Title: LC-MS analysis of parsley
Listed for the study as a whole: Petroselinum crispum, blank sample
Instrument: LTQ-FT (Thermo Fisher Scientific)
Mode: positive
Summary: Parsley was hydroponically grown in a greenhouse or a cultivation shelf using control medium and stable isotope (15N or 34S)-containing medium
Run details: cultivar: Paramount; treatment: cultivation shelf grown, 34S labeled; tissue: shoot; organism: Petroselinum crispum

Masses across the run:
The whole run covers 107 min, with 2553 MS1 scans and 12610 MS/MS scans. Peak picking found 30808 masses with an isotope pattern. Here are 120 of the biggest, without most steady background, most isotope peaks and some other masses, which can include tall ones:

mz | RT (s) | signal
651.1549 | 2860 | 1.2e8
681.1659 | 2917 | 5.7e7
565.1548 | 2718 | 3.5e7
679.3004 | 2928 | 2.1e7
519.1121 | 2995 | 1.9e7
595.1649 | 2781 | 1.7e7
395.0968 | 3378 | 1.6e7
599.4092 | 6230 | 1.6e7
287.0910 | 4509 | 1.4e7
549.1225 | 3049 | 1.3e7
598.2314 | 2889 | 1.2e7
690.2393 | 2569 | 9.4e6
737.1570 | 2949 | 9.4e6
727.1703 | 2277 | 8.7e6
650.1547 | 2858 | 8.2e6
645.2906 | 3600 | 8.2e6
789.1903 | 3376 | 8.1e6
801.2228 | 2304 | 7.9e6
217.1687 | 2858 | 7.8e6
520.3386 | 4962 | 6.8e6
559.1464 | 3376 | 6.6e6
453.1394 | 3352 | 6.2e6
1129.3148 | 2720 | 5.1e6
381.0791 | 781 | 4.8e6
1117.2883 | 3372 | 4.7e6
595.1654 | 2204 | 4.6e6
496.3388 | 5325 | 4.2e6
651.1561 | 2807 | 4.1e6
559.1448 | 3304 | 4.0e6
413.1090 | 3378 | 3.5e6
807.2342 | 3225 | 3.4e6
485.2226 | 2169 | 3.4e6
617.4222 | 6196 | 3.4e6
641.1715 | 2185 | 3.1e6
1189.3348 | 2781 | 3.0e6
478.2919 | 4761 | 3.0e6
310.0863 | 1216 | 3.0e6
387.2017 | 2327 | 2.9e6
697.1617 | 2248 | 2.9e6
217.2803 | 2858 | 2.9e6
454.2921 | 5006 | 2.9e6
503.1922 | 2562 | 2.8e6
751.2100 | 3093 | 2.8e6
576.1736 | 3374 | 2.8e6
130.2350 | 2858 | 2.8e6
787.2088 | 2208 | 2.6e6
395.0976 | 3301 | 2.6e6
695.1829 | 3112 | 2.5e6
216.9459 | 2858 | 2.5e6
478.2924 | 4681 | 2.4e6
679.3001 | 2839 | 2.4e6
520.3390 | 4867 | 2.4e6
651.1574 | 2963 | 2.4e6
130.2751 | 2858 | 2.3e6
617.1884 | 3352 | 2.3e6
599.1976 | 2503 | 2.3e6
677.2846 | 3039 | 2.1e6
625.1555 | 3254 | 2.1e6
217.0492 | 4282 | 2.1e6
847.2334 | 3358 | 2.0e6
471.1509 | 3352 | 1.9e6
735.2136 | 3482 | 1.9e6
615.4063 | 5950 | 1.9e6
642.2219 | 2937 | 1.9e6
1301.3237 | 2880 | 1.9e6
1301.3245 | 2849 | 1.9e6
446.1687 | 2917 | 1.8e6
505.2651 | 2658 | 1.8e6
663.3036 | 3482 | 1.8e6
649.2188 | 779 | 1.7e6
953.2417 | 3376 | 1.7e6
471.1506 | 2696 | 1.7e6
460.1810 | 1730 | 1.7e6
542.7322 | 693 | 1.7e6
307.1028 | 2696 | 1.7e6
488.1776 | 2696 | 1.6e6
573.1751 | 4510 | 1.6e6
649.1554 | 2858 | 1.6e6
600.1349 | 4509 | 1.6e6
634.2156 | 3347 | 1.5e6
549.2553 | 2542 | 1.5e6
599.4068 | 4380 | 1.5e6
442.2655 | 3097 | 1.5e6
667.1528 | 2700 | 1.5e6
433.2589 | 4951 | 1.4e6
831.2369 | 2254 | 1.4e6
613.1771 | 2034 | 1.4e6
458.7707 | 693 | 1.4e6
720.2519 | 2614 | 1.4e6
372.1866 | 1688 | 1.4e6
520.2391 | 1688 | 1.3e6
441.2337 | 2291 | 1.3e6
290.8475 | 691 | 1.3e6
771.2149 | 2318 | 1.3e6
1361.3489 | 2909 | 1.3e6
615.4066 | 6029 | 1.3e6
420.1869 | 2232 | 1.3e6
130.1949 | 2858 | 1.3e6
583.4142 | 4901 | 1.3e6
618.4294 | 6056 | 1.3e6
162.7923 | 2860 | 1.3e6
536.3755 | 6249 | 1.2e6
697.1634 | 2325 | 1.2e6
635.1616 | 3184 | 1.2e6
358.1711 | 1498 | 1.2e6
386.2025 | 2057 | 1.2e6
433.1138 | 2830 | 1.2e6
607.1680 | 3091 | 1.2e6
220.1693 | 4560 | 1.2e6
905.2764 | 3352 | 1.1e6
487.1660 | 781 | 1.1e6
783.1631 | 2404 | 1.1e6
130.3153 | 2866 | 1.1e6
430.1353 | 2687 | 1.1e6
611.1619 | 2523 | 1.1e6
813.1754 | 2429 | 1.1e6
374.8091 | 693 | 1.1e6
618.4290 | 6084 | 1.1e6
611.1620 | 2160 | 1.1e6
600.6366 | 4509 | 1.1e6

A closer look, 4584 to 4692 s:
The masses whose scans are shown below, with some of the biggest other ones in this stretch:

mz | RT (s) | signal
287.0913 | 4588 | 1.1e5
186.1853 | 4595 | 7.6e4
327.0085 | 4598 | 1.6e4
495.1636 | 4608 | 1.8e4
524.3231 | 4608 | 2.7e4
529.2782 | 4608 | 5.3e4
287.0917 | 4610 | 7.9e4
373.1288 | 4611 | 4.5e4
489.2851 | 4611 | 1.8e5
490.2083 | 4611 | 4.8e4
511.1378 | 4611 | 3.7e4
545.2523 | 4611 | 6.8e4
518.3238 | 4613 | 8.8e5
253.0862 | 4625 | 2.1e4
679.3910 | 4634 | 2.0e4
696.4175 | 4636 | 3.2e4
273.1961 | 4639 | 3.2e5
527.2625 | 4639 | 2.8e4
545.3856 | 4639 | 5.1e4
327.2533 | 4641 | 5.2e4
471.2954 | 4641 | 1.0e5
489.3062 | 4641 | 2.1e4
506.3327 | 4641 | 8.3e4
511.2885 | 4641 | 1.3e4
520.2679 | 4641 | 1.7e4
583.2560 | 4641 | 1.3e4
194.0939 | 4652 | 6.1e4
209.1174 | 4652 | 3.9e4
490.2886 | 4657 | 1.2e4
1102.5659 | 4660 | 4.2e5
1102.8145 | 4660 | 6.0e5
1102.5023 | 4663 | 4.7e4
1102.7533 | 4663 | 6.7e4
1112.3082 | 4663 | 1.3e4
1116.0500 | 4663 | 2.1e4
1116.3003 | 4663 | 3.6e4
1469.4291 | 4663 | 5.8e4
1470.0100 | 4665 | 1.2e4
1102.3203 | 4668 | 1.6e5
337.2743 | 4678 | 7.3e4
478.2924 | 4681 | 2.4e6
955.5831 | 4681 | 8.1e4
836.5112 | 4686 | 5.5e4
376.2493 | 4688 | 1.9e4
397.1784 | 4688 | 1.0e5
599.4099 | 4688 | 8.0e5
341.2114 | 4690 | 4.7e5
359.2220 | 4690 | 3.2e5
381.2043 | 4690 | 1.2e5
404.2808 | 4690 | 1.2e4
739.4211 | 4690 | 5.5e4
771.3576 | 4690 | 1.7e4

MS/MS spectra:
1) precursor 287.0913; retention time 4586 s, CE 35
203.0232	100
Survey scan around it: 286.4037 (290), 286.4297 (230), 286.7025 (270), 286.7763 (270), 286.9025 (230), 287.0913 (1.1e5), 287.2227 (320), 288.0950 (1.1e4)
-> Ion formula probably C16H15O5+. This scan alone may not settle the call. Much of the strong signal is not assigned to this ion.

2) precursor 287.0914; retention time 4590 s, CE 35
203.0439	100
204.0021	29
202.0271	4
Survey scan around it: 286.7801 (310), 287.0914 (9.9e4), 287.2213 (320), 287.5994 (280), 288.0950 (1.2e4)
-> Ion formula probably C16H15O5+. This scan alone may not settle the call. Much of the strong signal is not assigned to this ion.

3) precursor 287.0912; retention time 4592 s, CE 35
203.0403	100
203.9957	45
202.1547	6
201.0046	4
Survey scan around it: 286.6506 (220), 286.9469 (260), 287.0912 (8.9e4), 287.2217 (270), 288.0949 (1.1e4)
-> Ion formula probably C16H15O5+. This scan alone may not settle the call. Much of the strong signal is not assigned to this ion.

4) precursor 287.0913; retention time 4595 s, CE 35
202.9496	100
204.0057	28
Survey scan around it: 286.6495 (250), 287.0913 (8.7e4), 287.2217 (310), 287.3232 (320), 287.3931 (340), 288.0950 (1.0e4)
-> Ion formula probably C16H15O5+. This scan alone may not settle the call. Much of the strong signal is not assigned to this ion.

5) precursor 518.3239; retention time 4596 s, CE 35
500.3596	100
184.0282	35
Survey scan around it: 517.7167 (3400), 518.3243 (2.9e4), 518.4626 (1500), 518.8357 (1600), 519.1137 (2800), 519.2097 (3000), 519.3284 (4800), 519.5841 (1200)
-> Ion formula probably C26H49NO7P+. This scan alone may not settle the call. Much of the strong signal is not assigned to this ion.

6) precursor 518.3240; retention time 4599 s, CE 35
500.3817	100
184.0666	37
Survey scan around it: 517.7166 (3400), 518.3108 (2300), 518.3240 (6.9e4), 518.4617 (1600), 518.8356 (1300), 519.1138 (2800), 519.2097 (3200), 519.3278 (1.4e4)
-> Ion formula probably C26H49NO7P+. This scan alone may not settle the call. Much of the strong signal is not assigned to this ion.

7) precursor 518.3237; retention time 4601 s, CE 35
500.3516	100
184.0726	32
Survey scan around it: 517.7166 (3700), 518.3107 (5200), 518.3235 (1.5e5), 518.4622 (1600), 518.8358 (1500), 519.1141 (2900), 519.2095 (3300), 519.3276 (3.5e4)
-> Ion formula probably C26H49NO7P+. Much of the strong signal is not assigned to this ion.

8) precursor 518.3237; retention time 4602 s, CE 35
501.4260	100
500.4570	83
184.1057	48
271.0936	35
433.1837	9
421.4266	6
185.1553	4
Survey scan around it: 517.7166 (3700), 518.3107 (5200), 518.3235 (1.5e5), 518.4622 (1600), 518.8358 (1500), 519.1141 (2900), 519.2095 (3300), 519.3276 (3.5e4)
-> Ion formula probably C26H49NO7P+. This scan alone may not settle the call. Much of the strong signal is not assigned to this ion.

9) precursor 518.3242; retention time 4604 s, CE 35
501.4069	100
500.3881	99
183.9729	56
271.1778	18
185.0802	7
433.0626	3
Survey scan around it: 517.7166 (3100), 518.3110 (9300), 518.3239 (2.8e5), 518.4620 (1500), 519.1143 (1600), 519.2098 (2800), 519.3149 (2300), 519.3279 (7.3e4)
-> Ion formula probably C26H49NO7P+. This scan alone may not settle the call. Much of the strong signal is not assigned to this ion.

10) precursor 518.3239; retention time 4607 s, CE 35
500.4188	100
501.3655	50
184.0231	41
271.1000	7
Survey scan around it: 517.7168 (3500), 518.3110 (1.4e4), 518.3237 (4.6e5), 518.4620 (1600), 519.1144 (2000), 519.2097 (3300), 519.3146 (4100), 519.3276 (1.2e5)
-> Ion formula probably C26H49NO7P+. This scan alone may not settle the call. Much of the strong signal is not assigned to this ion.

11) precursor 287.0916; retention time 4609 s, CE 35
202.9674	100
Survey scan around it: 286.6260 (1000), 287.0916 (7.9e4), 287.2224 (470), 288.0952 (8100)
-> Ion formula probably C16H15O5+. This scan alone may not settle the call. Much of the strong signal is not assigned to this ion.

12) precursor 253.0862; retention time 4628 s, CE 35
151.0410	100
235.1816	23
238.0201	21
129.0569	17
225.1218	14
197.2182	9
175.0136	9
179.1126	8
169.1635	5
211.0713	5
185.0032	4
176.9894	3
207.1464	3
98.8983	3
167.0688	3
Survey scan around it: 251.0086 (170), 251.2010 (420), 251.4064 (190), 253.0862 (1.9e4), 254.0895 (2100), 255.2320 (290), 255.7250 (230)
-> Ion formula probably C16H13O3+. This scan alone may not settle the call. Much of the strong signal is not assigned to this ion.

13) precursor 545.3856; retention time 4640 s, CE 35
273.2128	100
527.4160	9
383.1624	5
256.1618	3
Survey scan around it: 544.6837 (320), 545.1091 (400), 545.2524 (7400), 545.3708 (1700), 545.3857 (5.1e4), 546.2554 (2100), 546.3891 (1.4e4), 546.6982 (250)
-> Candidate ion formulas, none certain: C24H58N4O5PS+ 0.22. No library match.

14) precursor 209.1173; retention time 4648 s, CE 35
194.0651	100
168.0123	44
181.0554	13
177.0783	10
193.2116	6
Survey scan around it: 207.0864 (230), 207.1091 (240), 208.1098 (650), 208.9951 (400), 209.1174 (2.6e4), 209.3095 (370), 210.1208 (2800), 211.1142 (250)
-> Ion formula probably C12H17O3+. Much of the strong signal is not assigned to this ion.

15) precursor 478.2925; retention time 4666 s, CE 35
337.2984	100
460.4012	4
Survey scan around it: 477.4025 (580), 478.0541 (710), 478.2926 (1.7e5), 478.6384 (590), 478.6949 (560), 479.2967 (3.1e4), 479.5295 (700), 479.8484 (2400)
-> Tentatively the lipid LPE 18:2 (C23H44NO7P, [M+H]+). This scan alone may not settle the call.

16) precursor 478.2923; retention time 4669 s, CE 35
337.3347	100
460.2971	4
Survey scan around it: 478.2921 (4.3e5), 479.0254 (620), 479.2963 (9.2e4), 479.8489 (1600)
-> Tentatively the lipid LPE 18:2 (C23H44NO7P, [M+H]+). This scan alone may not settle the call.

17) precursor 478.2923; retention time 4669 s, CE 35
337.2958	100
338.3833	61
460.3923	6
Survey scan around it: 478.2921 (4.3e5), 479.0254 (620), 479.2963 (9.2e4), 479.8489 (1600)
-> Ion formula probably C23H45NO7P+. This scan alone may not settle the call.

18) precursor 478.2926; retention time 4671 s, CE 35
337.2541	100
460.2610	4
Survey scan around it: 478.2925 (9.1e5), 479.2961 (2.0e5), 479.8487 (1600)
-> Tentatively the lipid LPE 18:2 (C23H44NO7P, [M+H]+). This scan alone may not settle the call.

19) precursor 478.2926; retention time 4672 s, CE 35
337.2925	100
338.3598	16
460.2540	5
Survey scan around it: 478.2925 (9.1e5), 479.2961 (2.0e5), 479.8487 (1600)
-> Ion formula probably C23H45NO7P+. This scan alone may not settle the call.

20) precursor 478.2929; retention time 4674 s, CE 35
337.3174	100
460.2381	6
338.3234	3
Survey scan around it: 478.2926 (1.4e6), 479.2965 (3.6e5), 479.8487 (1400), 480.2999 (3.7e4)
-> Ion formula probably C23H45NO7P+. This scan alone may not settle the call.

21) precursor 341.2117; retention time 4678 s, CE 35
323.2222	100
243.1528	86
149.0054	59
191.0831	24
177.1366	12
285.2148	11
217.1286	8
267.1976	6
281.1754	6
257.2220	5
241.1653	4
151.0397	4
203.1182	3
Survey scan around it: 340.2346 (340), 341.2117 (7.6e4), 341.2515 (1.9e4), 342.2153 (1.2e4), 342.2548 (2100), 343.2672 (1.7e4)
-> Ion formula probably C22H29O3+. This scan alone may not settle the call. Much of the strong signal is not assigned to this ion.

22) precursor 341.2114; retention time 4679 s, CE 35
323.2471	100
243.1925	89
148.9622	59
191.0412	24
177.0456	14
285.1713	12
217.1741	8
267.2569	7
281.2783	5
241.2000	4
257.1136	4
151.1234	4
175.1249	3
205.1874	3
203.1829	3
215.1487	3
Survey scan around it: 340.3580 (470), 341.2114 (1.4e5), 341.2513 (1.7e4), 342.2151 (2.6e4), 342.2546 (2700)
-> Ion formula probably C22H29O3+. This scan alone may not settle the call. Much of the strong signal is not assigned to this ion.

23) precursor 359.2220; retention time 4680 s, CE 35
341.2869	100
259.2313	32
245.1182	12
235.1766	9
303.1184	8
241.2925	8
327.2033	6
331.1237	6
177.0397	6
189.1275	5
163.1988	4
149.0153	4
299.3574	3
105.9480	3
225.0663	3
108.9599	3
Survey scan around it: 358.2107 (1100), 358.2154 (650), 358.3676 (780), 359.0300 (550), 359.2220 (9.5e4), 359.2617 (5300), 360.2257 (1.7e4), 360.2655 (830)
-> Ion formula probably C22H31O4+. Another ion of the same compound would help confirm this. Much of the strong signal is not assigned to this ion.

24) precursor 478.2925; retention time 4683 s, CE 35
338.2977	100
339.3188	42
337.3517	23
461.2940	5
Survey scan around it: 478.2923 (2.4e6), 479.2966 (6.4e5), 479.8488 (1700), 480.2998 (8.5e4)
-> Candidate ion formulas, none certain: C23H45NO7P+ 0.65. Top candidate: [M+H]+ of C23H44NO7P. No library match.

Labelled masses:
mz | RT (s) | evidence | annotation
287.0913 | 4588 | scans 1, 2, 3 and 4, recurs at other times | tentatively C16H15O5+ (the spectrum may be mixed) (perhaps background, or a peak's tail)
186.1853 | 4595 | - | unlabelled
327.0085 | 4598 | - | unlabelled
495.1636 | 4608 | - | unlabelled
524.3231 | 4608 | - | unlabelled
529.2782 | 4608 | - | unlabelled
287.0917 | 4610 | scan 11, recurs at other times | tentatively C16H15O5+ (the spectrum may be mixed) (perhaps background, or a peak's tail)
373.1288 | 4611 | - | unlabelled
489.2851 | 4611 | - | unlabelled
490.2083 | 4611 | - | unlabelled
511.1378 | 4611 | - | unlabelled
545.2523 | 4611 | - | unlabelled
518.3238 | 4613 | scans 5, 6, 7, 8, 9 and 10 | tentatively C26H49NO7P+ (the spectrum may be mixed)
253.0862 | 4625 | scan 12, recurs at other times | tentatively C16H13O3+ (the spectrum may be mixed) (perhaps background, or a peak's tail)
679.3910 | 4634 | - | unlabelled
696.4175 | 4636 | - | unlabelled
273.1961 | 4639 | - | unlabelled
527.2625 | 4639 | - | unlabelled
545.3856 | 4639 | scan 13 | unlabelled
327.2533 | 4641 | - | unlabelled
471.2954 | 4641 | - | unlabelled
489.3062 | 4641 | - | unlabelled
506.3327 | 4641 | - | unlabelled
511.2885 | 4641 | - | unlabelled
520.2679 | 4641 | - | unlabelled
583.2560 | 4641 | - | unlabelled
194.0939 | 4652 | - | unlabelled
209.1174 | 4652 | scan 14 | tentatively C12H17O3+ (the spectrum may be mixed)
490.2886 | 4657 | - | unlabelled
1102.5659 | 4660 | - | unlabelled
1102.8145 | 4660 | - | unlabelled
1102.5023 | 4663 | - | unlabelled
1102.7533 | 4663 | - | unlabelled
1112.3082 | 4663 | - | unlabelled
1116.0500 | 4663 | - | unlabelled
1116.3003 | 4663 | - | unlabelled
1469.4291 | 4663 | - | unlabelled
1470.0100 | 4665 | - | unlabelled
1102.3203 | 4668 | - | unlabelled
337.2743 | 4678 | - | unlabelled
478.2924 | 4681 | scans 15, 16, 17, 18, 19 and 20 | tentatively LPE 18:2, C23H44NO7P [M+H]+
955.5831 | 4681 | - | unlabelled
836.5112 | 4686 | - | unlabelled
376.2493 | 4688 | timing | probably [M+NH4]+ of the molecule that gives 359.2220 (tentatively C22H30O4)
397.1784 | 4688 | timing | probably [M+K]+ of the molecule that gives 359.2220 (tentatively C22H30O4)
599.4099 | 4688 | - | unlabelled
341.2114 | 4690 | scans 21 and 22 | tentatively C22H29O3+ (the spectrum may be mixed)
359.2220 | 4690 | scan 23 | tentatively C22H31O4+ (the spectrum may be mixed), which with 381.2043, 376.2493, 397.1784 and 739.4211 fits [M+H]+ of C22H30O4
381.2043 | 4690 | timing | probably [M+Na]+ of the molecule that gives 359.2220 (tentatively C22H30O4)
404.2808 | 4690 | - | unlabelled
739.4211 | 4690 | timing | probably [2M+Na]+ of the molecule that gives 359.2220 (tentatively C22H30O4)
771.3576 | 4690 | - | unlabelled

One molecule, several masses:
- At 4690 s, 5 masses probably come from one molecule, C22H30O4: 359.2220 [M+H]+, 381.2043 [M+Na]+, 376.2493 [M+NH4]+, 397.1784 [M+K]+ and 739.4211 [2M+Na]+.